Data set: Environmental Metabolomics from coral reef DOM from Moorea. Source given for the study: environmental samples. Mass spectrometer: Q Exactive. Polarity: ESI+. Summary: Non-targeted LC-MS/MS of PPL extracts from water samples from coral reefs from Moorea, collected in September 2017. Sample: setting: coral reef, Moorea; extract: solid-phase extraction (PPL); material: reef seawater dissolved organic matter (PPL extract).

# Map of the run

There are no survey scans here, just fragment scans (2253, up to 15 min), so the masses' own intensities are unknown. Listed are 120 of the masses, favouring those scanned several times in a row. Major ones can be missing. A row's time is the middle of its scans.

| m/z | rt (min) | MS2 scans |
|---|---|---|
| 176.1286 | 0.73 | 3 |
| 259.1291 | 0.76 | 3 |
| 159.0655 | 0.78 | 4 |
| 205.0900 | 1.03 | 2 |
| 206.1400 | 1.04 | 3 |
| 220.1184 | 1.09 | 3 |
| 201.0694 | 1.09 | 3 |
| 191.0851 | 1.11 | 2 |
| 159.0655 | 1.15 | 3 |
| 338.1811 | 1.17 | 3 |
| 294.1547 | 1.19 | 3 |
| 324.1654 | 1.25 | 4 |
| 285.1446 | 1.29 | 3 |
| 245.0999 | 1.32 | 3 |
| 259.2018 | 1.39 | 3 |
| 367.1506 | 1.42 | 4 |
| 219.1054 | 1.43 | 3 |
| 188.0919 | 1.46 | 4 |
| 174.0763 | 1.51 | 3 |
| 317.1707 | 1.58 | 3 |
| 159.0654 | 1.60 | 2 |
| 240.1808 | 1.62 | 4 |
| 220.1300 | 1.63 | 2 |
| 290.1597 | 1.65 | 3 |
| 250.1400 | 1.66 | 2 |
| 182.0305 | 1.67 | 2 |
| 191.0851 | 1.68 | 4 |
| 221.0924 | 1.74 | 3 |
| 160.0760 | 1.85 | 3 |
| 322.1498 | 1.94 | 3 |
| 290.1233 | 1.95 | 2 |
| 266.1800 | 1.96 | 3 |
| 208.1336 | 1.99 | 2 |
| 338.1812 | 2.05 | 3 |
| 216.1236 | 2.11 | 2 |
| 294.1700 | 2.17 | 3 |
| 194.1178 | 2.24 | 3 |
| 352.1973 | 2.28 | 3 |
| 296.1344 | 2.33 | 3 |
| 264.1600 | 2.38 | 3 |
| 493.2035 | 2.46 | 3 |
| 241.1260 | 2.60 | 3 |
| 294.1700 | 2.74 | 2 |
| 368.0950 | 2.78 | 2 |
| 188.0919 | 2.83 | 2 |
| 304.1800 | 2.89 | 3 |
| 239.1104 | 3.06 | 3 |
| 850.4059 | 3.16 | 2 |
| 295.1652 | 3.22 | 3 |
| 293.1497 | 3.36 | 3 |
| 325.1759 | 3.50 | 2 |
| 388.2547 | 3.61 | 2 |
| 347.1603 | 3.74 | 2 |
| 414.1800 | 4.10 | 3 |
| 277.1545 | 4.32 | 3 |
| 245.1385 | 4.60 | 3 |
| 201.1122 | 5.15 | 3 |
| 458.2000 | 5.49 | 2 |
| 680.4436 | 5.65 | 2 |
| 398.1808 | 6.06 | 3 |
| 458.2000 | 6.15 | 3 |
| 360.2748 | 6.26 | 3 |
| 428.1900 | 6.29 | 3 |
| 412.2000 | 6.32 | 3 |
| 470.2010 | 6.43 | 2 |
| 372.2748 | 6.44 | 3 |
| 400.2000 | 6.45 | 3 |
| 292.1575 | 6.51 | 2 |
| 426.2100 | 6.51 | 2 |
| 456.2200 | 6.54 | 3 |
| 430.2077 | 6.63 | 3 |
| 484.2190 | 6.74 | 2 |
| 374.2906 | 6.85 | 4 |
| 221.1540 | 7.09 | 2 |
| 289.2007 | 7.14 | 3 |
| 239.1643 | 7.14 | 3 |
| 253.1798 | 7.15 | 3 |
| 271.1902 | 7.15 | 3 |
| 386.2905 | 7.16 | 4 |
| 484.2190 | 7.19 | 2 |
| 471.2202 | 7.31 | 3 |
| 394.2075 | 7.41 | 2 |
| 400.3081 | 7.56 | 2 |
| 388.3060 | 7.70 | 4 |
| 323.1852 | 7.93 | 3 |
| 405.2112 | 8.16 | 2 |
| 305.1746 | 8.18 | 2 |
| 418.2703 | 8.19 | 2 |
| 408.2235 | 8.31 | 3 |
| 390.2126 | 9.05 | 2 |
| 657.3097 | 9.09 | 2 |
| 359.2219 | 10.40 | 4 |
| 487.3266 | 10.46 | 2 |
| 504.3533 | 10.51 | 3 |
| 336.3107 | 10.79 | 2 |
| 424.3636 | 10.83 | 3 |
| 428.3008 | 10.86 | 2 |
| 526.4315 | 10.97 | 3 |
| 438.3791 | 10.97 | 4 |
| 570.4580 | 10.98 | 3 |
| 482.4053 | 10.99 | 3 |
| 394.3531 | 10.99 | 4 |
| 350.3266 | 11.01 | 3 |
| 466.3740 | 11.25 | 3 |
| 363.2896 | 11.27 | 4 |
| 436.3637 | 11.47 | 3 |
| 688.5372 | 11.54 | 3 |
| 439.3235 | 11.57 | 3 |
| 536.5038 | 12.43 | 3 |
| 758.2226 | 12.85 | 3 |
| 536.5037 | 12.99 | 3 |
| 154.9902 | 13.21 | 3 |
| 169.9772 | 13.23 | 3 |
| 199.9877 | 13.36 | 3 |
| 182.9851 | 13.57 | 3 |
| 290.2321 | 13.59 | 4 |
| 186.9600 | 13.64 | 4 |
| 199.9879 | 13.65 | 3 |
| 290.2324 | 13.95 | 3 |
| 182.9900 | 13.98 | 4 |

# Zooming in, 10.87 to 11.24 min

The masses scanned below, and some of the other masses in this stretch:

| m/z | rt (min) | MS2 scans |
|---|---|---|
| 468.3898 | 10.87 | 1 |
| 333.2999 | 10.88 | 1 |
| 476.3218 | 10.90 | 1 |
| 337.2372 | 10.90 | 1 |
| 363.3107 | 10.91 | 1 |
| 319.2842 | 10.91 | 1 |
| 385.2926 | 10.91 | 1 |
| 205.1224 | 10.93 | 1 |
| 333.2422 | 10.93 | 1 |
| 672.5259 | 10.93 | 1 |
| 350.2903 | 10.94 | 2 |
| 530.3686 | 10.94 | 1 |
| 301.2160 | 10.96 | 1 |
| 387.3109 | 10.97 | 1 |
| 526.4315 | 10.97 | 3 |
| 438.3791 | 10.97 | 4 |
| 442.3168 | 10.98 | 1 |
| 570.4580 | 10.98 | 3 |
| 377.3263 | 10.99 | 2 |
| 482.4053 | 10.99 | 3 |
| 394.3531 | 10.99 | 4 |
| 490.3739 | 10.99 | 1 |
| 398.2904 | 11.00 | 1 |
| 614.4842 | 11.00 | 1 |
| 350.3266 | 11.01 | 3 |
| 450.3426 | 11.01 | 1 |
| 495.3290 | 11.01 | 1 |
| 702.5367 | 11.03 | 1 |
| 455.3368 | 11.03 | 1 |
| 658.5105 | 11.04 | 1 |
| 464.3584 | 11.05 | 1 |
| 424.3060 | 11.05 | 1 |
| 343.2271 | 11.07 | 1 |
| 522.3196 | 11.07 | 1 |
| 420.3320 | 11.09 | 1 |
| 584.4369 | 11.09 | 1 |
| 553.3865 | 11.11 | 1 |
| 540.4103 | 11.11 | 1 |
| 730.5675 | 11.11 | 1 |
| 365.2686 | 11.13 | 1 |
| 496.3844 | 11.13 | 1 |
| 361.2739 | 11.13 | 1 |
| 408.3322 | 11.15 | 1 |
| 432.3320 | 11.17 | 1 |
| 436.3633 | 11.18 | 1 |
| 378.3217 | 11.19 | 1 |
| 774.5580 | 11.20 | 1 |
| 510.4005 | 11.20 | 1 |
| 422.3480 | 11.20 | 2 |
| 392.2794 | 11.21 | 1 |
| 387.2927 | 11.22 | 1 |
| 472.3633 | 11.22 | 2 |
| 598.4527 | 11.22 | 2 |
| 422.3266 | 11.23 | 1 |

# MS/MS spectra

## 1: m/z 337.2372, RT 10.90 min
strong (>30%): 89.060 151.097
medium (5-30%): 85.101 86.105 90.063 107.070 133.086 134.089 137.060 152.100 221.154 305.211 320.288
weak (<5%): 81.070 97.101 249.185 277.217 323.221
Ion C20H33O4+, likely [M+H]+ of C20H32O4; structure open.
Peak formulas, by exact mass: 323.221 = C19H31O4+ | 305.211 = C19H29O3+ | 221.154 = C14H21O2+ | 151.097 = C6H15O4+ | 137.060 = C8H9O2+ | 107.070 = C4H11O3+ | 85.101 = C6H13+

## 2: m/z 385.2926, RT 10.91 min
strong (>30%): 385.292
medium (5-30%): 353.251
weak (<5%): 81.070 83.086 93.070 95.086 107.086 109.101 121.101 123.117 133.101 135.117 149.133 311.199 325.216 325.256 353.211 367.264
Composition C20H42NaO5+; not identified further. This ion alone may not settle the call.

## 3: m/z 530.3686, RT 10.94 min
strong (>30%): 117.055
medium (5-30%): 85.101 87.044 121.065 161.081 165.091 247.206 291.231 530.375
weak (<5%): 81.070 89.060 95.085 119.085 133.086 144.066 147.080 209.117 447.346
Tentatively CCCCCCCCCc1ccc(OCCOCCOCCOCCOCCOCC(=O)OC)cc1 or a related isomer (C28H48O8, [M+NH4]+).
Peak formulas, by exact mass: 530.375 = C28H52NO8+ (precursor) | 291.231 = C19H31O2+ | 247.206 = C17H27O+ | 209.117 = C12H17O3+ | 165.091 = C10H13O2+ | 161.081 = C7H13O4+ | 121.065 = C8H9O+ | 119.085 = C9H11+ | 117.055 = C5H9O3+ | 95.085 = C7H11+ | 87.044 = C4H7O2+ | 85.101 = C6H13+ | 81.070 = C6H9+
Chance of each structure for C28H48O8 [M+NH4]+: CCCCCCCCCc1ccc(OCCOCCOCCOCCOCCOCC(=O)OC)cc1 (0.27) | CCCCCCC(C)(C)c1ccc(OCCOCCOCCOCCOCCOCC(=O)OC)cc1 (in silico) (0.09) | not listed (0.64)

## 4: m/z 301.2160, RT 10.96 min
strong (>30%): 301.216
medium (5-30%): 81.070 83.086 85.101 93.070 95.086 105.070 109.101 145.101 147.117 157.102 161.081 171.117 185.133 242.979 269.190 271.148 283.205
Composition C20H29O2+; not identified further.
Peak formulas, by exact mass: 301.216 = C20H29O2+ (precursor) | 283.205 = C20H27O+ | 269.190 = C19H25O+ | 185.133 = C14H17+ | 171.117 = C13H15+ | 157.102 = C12H13+ | 147.117 = C11H15+ | 145.101 = C11H13+ | 109.101 = C8H13+ | 105.070 = C8H9+ | 95.086 = C7H11+ | 93.070 = C7H9+ | 85.101 = C6H13+ | 83.086 = C6H11+ | 81.070 = C6H9+

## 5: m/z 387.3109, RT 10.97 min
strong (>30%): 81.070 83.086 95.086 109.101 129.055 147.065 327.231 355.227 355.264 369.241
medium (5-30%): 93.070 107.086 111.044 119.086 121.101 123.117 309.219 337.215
Ion C22H43O5+, likely [M+H]+ of C22H42O5; structure open. A better scan would help confirm this.
Peak formulas, by exact mass: 147.065 = C6H11O4+ | 129.055 = C6H9O3+ | 123.117 = C9H15+ | 121.101 = C9H13+ | 119.086 = C9H11+ | 111.044 = C6H7O2+ | 109.101 = C8H13+ | 107.086 = C8H11+ | 95.086 = C7H11+ | 93.070 = C7H9+ | 83.086 = C6H11+ | 81.070 = C6H9+

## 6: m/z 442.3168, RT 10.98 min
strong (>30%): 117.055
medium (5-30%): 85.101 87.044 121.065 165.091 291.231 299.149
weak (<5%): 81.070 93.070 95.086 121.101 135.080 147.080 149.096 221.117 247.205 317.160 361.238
Tentatively CCCCCCCCCc1ccc(OCCOCCOCCOCC(=O)OC)cc1 or a related isomer (C24H40O6, [M+NH4]+). Likely class: Phenol ethers.
Peak formulas, by exact mass: 299.149 = C15H23O6+ | 291.231 = C19H31O2+ | 221.117 = C13H17O3+ | 165.091 = C10H13O2+ | 121.065 = C8H9O+ | 117.055 = C5H9O3+ | 87.044 = C4H7O2+ | 85.101 = C6H13+
Chance of each structure for C24H40O6 [M+NH4]+: CCCCCCCCCc1ccc(OCCOCCOCCOCC(=O)OC)cc1 (0.43) | CCCCCCC(C)(C)c1ccc(OCCOCCOCCOCC(=O)OC)cc1 (in silico) (0.04) | not listed (0.53)

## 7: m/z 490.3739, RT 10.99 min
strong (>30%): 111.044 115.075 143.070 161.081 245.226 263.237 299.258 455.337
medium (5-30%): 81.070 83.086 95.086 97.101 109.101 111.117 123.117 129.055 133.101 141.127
Tentatively CCCCCCCCC(O)C(CCCCCCCC(=O)OCC)OC(=O)CCCCC(=O)O or a related isomer (C26H48O7, [M+NH4]+).
Peak formulas, by exact mass: 455.337 = C26H47O6+ | 299.258 = C18H35O3+ | 263.237 = C18H31O+ | 245.226 = C18H29+ | 161.081 = C7H13O4+ | 143.070 = C7H11O3+ | 141.127 = C9H17O+ | 133.101 = C10H13+ | 129.055 = C6H9O3+ | 123.117 = C9H15+ | 115.075 = C6H11O2+ | 111.117 = C8H15+ | 111.044 = C6H7O2+ | 109.101 = C8H13+ | 97.101 = C7H13+ | 95.086 = C7H11+ | 83.086 = C6H11+ | 81.070 = C6H9+

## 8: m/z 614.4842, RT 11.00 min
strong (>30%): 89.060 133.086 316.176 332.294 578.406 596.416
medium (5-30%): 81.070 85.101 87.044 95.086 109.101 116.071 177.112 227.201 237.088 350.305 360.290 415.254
Best ion formula, uncertain: C31H68NO10+.
Peak formulas, by exact mass: 415.254 = C18H39O10+ | 332.294 = C22H38NO+ | 316.176 = C15H26NO6+ | 227.201 = C14H27O2+ | 177.112 = C8H17O4+ | 133.086 = C6H13O3+ | 109.101 = C8H13+ | 95.086 = C7H11+ | 89.060 = C4H9O2+ | 87.044 = C4H7O2+ | 85.101 = C6H13+ | 81.070 = C6H9+

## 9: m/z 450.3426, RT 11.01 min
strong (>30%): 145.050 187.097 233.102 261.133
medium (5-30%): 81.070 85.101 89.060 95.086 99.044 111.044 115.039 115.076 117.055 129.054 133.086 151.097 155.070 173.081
Best ion formula, uncertain: C23H48NO7+.
Peak formulas, by exact mass: 233.102 = C10H17O6+ | 187.097 = C9H15O4+ | 173.081 = C8H13O4+ | 155.070 = C8H11O3+ | 151.097 = C6H15O4+ | 145.050 = C6H9O4+ | 133.086 = C6H13O3+ | 129.054 = C6H9O3+ | 117.055 = C5H9O3+ | 115.076 = C6H11O2+ | 115.039 = C5H7O3+ | 111.044 = C6H7O2+ | 99.044 = C5H7O2+ | 95.086 = C7H11+ | 89.060 = C4H9O2+ | 85.101 = C6H13+ | 81.070 = C6H9+

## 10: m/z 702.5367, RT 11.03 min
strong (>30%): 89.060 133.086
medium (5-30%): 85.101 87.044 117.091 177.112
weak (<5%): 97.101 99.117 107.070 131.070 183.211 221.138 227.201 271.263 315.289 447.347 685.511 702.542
Ion C35H76NO12+, likely [M+NH4]+ of C35H72O12; structure open.
Peak formulas, by exact mass: 702.542 = C35H76NO12+ (precursor) | 177.112 = C8H17O4+ | 133.086 = C6H13O3+ | 117.091 = C6H13O2+ | 89.060 = C4H9O2+ | 87.044 = C4H7O2+ | 85.101 = C6H13+
Chance of each structure for C35H72O12 [M+NH4]+: CCCCCCCCCCCCCOCCOCCOCCOCCOCCOCCOCCOCCOCCOCCOCCO (0.47) | CC(C)CCCCCCCCCCOCCOCCOCCOCCOCCOCCOCCOCCOCCOCCOCCO (0.04) | not listed (0.49)

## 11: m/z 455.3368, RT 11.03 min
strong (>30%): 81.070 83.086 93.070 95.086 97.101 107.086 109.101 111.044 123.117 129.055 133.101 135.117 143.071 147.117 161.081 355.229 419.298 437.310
Appears at about the same time as scan 7, and together they fit one molecule, C26H48O7, as [M+NH4]+ there and [M+H-H2O]+ here. So this ion is probably C26H47O6+.
Peak formulas, by exact mass: 161.081 = C7H13O4+ | 147.117 = C11H15+ | 143.071 = C7H11O3+ | 135.117 = C10H15+ | 133.101 = C10H13+ | 129.055 = C6H9O3+ | 123.117 = C9H15+ | 111.044 = C6H7O2+ | 109.101 = C8H13+ | 107.086 = C8H11+ | 97.101 = C7H13+ | 95.086 = C7H11+ | 93.070 = C7H9+ | 83.086 = C6H11+ | 81.070 = C6H9+

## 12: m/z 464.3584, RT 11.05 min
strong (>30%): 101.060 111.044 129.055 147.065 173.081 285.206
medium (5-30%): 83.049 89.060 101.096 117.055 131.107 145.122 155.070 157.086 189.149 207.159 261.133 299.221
Ion C24H50NO7+, likely [M+NH4]+ of C24H46O7; structure open.
Peak formulas, by exact mass: 207.159 = C10H23O4+ | 189.149 = C10H21O3+ | 173.081 = C8H13O4+ | 157.086 = C8H13O3+ | 155.070 = C8H11O3+ | 147.065 = C6H11O4+ | 145.122 = C8H17O2+ | 131.107 = C7H15O2+ | 129.055 = C6H9O3+ | 117.055 = C5H9O3+ | 111.044 = C6H7O2+ | 101.096 = C6H13O+ | 101.060 = C5H9O2+ | 83.049 = C5H7O+

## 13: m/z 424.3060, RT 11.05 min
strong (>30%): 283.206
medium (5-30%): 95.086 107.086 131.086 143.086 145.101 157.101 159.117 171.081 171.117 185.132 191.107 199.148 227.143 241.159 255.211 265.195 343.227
Ion C24H42NO5+, likely [M+NH4]+ of C24H38O5; structure open. Some main peaks are unassigned, so the spectrum may be mixed.

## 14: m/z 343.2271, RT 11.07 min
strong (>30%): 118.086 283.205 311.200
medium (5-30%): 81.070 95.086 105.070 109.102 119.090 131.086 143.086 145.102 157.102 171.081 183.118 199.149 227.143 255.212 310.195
Ion C22H31O3+, likely [M+H-H2O]+ of C22H32O4; structure open. A better scan would help confirm this.
Peak formulas, by exact mass: 311.200 = C21H27O2+ | 283.205 = C20H27O+ | 227.143 = C16H19O+ | 199.149 = C15H19+ | 183.118 = C14H15+ | 171.081 = C12H11O+ | 145.102 = C11H13+ | 143.086 = C11H11+ | 131.086 = C10H11+ | 109.102 = C8H13+ | 105.070 = C8H9+ | 95.086 = C7H11+ | 81.070 = C6H9+

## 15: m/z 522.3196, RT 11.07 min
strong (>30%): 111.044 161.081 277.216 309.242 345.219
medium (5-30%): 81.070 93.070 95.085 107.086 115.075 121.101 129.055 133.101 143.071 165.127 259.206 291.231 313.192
By mass alone: 165.127 C11H17O+, 161.081 C7H13O4+, 143.071 C7H11O3+, 133.101 C10H13+, 129.055 C6H9O3+, 121.101 C9H13+, 115.075 C6H11O2+, 111.044 C6H7O2+, 107.086 C8H11+, 95.085 C7H11+, 93.070 C7H9+, 81.070 C6H9+. Ranked ion formulas (unconfirmed): C25H49NO8P+, score 0.39. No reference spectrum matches.

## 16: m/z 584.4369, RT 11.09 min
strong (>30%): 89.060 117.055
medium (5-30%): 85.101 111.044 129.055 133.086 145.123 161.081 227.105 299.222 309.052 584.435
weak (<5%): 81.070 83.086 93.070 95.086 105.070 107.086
Tentatively CCCCCCCCCCCCOCCOCCOCCOCCOCCOCCOCCOCC(=O)OC or a related isomer (C29H58O10, [M+NH4]+).
Peak formulas, by exact mass: 584.435 = C29H62NO10+ (precursor) | 299.222 = C17H31O4+ | 161.081 = C7H13O4+ | 145.123 = C8H17O2+ | 133.086 = C6H13O3+ | 129.055 = C6H9O3+ | 117.055 = C5H9O3+ | 111.044 = C6H7O2+ | 89.060 = C4H9O2+ | 85.101 = C6H13+

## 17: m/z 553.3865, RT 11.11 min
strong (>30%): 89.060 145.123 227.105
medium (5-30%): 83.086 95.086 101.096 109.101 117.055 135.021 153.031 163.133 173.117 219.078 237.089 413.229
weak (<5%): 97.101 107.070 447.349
By mass alone: 173.117 C9H17O3+, 163.133 C8H19O3+, 145.123 C8H17O2+, 117.055 C5H9O3+, 109.101 C8H13+, 101.096 C6H13O+, 95.086 C7H11+, 89.060 C4H9O2+, 83.086 C6H11+. Ranked ion formulas (unconfirmed): C28H58O8P+, score 0.28. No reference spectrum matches.

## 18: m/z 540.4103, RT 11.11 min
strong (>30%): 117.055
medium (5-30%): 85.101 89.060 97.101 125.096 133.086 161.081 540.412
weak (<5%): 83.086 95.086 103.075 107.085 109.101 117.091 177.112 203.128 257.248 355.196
Likely CCCCCCCCCCCCOCCOCCOCCOCCOCCOCCOCC(=O)OC or a close isomer (C27H54O9, [M+NH4]+).
Peak formulas, by exact mass: 540.412 = C27H58NO9+ (precursor) | 355.196 = C15H31O9+ | 203.128 = C10H19O4+ | 161.081 = C7H13O4+ | 133.086 = C6H13O3+ | 125.096 = C8H13O+ | 117.055 = C5H9O3+ | 97.101 = C7H13+ | 89.060 = C4H9O2+ | 85.101 = C6H13+

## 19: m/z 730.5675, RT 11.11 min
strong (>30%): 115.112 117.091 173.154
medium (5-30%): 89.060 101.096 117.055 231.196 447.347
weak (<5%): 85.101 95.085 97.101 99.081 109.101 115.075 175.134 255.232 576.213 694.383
Ion C37H80NO12+, likely [M+NH4]+ of C37H76O12; structure open.
Peak formulas, by exact mass: 231.196 = C13H27O3+ | 175.134 = C9H19O3+ | 173.154 = C10H21O2+ | 117.091 = C6H13O2+ | 117.055 = C5H9O3+ | 115.112 = C7H15O+ | 101.096 = C6H13O+ | 89.060 = C4H9O2+
Chance of each structure for C37H76O12 [M+NH4]+: CCCCOCC(C)OCC(C)OCC(C)OCC(C)OCC(C)OCC(C)OCC(C)OCC(C)OCC(C)OCC(C)OCC(C)O (0.38) | CCCCOC(C)COC(C)COC(C)COC(C)COC(C)COC(C)COC(C)COC(C)COC(C)COC(C)COC(C)CO (0.13) | CCCCOCCCOCCCOCCCOCCCOCCCOCCCOCCCOCCCOCCCOCCCOCCCO (0.03) | not listed (0.46)

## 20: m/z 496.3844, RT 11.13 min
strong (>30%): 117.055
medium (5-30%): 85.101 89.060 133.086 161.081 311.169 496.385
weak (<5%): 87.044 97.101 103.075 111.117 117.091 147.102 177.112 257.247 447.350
Likely CCCCCCCCCCCCOCCOCCOCCOCCOCCOCC(=O)OC or a close isomer (C25H50O8, [M+NH4]+).
Peak formulas, by exact mass: 496.385 = C25H54NO8+ (precursor) | 311.169 = C13H27O8+ | 257.247 = C16H33O2+ | 161.081 = C7H13O4+ | 133.086 = C6H13O3+ | 117.055 = C5H9O3+ | 103.075 = C5H11O2+ | 89.060 = C4H9O2+ | 85.101 = C6H13+

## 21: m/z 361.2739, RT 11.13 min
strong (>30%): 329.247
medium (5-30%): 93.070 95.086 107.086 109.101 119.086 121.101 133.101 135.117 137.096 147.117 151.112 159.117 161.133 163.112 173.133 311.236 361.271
Ion C23H37O3+, likely [M+H]+ of C23H36O3; structure open.
Peak formulas, by exact mass: 361.271 = C23H37O3+ (precursor) | 329.247 = C22H33O2+ | 311.236 = C22H31O+ | 173.133 = C13H17+ | 163.112 = C11H15O+ | 161.133 = C12H17+ | 159.117 = C12H15+ | 151.112 = C10H15O+ | 147.117 = C11H15+ | 137.096 = C9H13O+ | 135.117 = C10H15+ | 133.101 = C10H13+ | 121.101 = C9H13+ | 119.086 = C9H11+ | 109.101 = C8H13+ | 107.086 = C8H11+ | 95.086 = C7H11+ | 93.070 = C7H9+

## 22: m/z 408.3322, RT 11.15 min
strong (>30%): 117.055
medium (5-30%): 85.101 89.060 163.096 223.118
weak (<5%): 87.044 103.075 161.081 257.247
Likely methyl 2-[2-[2-(2-dodecoxyethoxy)ethoxy]ethoxy]acetate, CCCCCCCCCCCCOCCOCCOCCOCC(=O)OC or a close isomer (C21H42O6, [M+NH4]+). Likely class: Carboxylic acids and derivatives.
Peak formulas, by exact mass: 223.118 = C9H19O6+ | 163.096 = C7H15O4+ | 117.055 = C5H9O3+ | 87.044 = C4H7O2+ | 85.101 = C6H13+

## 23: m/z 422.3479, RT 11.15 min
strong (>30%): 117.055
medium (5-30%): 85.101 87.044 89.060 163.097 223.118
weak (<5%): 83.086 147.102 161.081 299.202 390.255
Tentatively methyl 2-[2-[2-(2-tridecoxyethoxy)ethoxy]ethoxy]acetate, CCCCCCCCCCCCCOCCOCCOCCOCC(=O)OC or a related isomer (C22H44O6, [M+NH4]+).
Peak formulas, by exact mass: 223.118 = C9H19O6+ | 163.097 = C7H15O4+ | 117.055 = C5H9O3+ | 87.044 = C4H7O2+ | 85.101 = C6H13+

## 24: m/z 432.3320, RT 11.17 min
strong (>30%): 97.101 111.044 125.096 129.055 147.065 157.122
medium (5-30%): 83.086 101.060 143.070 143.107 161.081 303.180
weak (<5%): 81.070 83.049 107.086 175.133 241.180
Ion C23H46NO6+, likely [M+NH4]+ of C23H42O6; structure open.
Peak formulas, by exact mass: 303.180 = C15H27O6+ | 175.133 = C9H19O3+ | 161.081 = C7H13O4+ | 157.122 = C9H17O2+ | 147.065 = C6H11O4+ | 143.107 = C8H15O2+ | 143.070 = C7H11O3+ | 129.055 = C6H9O3+ | 125.096 = C8H13O+ | 111.044 = C6H7O2+ | 101.060 = C5H9O2+ | 97.101 = C7H13+ | 83.086 = C6H11+ | 83.049 = C5H7O+

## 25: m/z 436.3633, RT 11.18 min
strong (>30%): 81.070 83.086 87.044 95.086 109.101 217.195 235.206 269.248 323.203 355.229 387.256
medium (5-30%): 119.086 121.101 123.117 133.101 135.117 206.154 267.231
Composition C23H50NO6+; not identified further. A better scan would help confirm this.
Peak formulas, by exact mass: 235.206 = C16H27O+ | 217.195 = C16H25+ | 206.154 = C13H20NO+ | 135.117 = C10H15+ | 133.101 = C10H13+ | 123.117 = C9H15+ | 121.101 = C9H13+ | 119.086 = C9H11+ | 109.101 = C8H13+ | 95.086 = C7H11+ | 87.044 = C4H7O2+ | 83.086 = C6H11+ | 81.070 = C6H9+

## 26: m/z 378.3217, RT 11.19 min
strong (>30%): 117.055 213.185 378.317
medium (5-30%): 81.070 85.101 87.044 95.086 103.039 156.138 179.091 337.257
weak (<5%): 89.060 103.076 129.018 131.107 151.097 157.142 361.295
Tentatively methyl 2-[2-(2-tridecoxyethoxy)ethoxy]acetate, CCCCCCCCCCCCCOCCOCCOCC(=O)OC or a related isomer (C20H40O5, [M+NH4]+).
Peak formulas, by exact mass: 179.091 = C7H15O5+ | 156.138 = C9H18NO+ | 151.097 = C6H15O4+ | 117.055 = C5H9O3+ | 103.039 = C4H7O3+ | 95.086 = C7H11+ | 87.044 = C4H7O2+ | 85.101 = C6H13+ | 81.070 = C6H9+
Chance of each structure for C20H40O5 [M+NH4]+: methyl 2-[2-(2-tridecoxyethoxy)ethoxy]acetate, CCCCCCCCCCCCCOCCOCCOCC(=O)OC (0.40) | not listed (0.60)

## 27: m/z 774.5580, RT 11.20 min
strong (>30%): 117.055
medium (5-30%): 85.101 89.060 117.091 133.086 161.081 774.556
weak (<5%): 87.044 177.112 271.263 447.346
Tentatively CCCCCCCCCCCCCOCCOCCOCCOCCOCCOCCOCCOCCOCCOCCOCCOCC(=O)OC or a related isomer (C38H76O14, [M+NH4]+). Likely class: Carboxylic acids and derivatives.
Peak formulas, by exact mass: 774.556 = C38H80NO14+ (precursor) | 177.112 = C8H17O4+ | 161.081 = C7H13O4+ | 133.086 = C6H13O3+ | 117.091 = C6H13O2+ | 117.055 = C5H9O3+ | 89.060 = C4H9O2+ | 85.101 = C6H13+

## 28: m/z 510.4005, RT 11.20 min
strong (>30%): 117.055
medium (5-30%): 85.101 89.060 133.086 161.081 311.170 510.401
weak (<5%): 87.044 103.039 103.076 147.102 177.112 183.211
Tentatively CCCCCCCCCCCCCOCCOCCOCCOCCOCCOCC(=O)OC or a related isomer (C26H52O8, [M+NH4]+).
Peak formulas, by exact mass: 510.401 = C26H56NO8+ (precursor) | 311.170 = C13H27O8+ | 177.112 = C8H17O4+ | 161.081 = C7H13O4+ | 133.086 = C6H13O3+ | 117.055 = C5H9O3+ | 89.060 = C4H9O2+ | 85.101 = C6H13+

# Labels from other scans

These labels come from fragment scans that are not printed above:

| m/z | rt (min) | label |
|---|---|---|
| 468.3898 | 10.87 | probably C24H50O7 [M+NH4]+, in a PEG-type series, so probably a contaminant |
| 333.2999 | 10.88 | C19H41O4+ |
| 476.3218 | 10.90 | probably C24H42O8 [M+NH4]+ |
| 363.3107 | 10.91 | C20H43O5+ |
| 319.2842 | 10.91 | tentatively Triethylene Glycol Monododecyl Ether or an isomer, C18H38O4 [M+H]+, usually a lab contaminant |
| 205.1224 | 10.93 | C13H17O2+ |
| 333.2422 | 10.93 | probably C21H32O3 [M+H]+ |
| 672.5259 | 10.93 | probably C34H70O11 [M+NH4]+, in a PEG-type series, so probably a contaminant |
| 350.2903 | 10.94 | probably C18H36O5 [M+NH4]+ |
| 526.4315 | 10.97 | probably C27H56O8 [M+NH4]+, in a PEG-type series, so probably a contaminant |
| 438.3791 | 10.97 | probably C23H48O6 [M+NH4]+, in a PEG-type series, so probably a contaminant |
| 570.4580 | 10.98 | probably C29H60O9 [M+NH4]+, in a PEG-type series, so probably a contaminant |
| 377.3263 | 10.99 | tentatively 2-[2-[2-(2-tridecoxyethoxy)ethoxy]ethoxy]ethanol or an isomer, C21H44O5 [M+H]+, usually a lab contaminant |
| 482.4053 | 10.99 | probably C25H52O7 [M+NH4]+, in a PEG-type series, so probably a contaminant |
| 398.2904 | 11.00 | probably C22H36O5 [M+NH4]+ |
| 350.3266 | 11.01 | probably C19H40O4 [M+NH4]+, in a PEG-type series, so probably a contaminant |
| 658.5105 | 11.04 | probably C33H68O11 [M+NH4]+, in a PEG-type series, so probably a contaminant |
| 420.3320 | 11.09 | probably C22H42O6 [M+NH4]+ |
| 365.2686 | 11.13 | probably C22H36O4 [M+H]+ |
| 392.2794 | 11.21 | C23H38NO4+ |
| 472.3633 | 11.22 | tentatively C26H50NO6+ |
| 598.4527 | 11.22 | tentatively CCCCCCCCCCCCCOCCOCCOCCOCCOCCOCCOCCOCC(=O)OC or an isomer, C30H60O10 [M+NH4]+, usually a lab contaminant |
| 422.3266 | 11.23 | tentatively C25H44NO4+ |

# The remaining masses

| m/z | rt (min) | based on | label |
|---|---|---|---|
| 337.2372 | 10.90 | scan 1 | probably C20H32O4 [M+H]+ |
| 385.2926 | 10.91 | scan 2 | probably C20H42NaO5+ |
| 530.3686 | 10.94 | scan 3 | tentatively CCCCCCCCCc1ccc(OCCOCCOCCOCCOCCOCC(=O)OC)cc1 or an isomer, C28H48O8 [M+NH4]+, usually a lab contaminant |
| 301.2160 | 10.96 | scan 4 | C20H29O2+ |
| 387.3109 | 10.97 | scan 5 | probably C22H42O5 [M+H]+ |
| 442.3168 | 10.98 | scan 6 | tentatively CCCCCCCCCc1ccc(OCCOCCOCCOCC(=O)OC)cc1 or an isomer, C24H40O6 [M+NH4]+, usually a lab contaminant |
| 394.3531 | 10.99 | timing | probably [M+NH4]+ of the molecule that gives 377.3263 (C21H44O5), usually a lab contaminant |
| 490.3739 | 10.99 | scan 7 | tentatively CCCCCCCCC(O)C(CCCCCCCC(=O)OCC)OC(=O)CCCCC(=O)O or an isomer, C26H48O7 [M+NH4]+ |
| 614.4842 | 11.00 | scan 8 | tentatively C31H68NO10+, in a PEG-type series, so probably a contaminant |
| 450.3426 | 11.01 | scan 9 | tentatively C23H48NO7+ |
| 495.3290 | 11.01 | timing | probably [M+Na]+ of the molecule that gives 490.3739 (C26H48O7) |
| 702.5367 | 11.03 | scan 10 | probably C35H72O12 [M+NH4]+, in a PEG-type series, so probably a contaminant |
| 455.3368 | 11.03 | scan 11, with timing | probably [M+H-H2O]+ of the molecule that gives 490.3739 (C26H48O7) |
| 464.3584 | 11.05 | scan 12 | probably C24H46O7 [M+NH4]+ |
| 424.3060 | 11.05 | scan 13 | probably C24H38O5 [M+NH4]+ (the spectrum may be mixed) |
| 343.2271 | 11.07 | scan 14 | probably C22H32O4 [M+H-H2O]+ |
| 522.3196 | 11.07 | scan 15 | unknown |
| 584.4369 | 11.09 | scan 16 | tentatively CCCCCCCCCCCCOCCOCCOCCOCCOCCOCCOCCOCC(=O)OC or an isomer, C29H58O10 [M+NH4]+, usually a lab contaminant |
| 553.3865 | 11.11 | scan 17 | unknown |
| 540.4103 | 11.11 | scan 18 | likely CCCCCCCCCCCCOCCOCCOCCOCCOCCOCCOCC(=O)OC or an isomer, C27H54O9 [M+NH4]+, usually a lab contaminant |
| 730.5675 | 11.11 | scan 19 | probably C37H76O12 [M+NH4]+ |
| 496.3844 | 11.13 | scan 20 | likely CCCCCCCCCCCCOCCOCCOCCOCCOCCOCC(=O)OC or an isomer, C25H50O8 [M+NH4]+, usually a lab contaminant |
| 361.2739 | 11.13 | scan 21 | probably C23H36O3 [M+H]+ |
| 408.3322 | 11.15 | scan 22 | likely methyl 2-[2-[2-(2-dodecoxyethoxy)ethoxy]ethoxy]acetate or an isomer, C21H42O6 [M+NH4]+, usually a lab contaminant |
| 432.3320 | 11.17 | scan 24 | probably C23H42O6 [M+NH4]+ |
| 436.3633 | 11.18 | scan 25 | probably C23H50NO6+ |
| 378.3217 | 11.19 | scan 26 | tentatively methyl 2-[2-(2-tridecoxyethoxy)ethoxy]acetate or an isomer, C20H40O5 [M+NH4]+, usually a lab contaminant |
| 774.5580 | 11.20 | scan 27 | tentatively CCCCCCCCCCCCCOCCOCCOCCOCCOCCOCCOCCOCCOCCOCCOCCOCC(=O)OC or an isomer, C38H76O14 [M+NH4]+, usually a lab contaminant |
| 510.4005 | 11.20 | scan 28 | tentatively CCCCCCCCCCCCCOCCOCCOCCOCCOCCOCC(=O)OC or an isomer, C26H52O8 [M+NH4]+, usually a lab contaminant |
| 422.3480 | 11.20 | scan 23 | tentatively methyl 2-[2-[2-(2-tridecoxyethoxy)ethoxy]ethoxy]acetate or an isomer, C22H44O6 [M+NH4]+, usually a lab contaminant |
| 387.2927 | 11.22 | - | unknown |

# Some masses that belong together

- At 10.99 min, 2 masses probably come from one molecule, tentatively 2-[2-[2-(2-tridecoxyethoxy)ethoxy]ethoxy]ethanol or an isomer (C21H44O5), usually a lab contaminant: 377.3263 [M+H]+ and 394.3531 [M+NH4]+.
- At 10.99 min, 3 masses probably come from one molecule, tentatively CCCCCCCCC(O)C(CCCCCCCC(=O)OCC)OC(=O)CCCCC(=O)O or an isomer (C26H48O7): 490.3739 [M+NH4]+, 495.3290 [M+Na]+ and 455.3368 [M+H-H2O]+.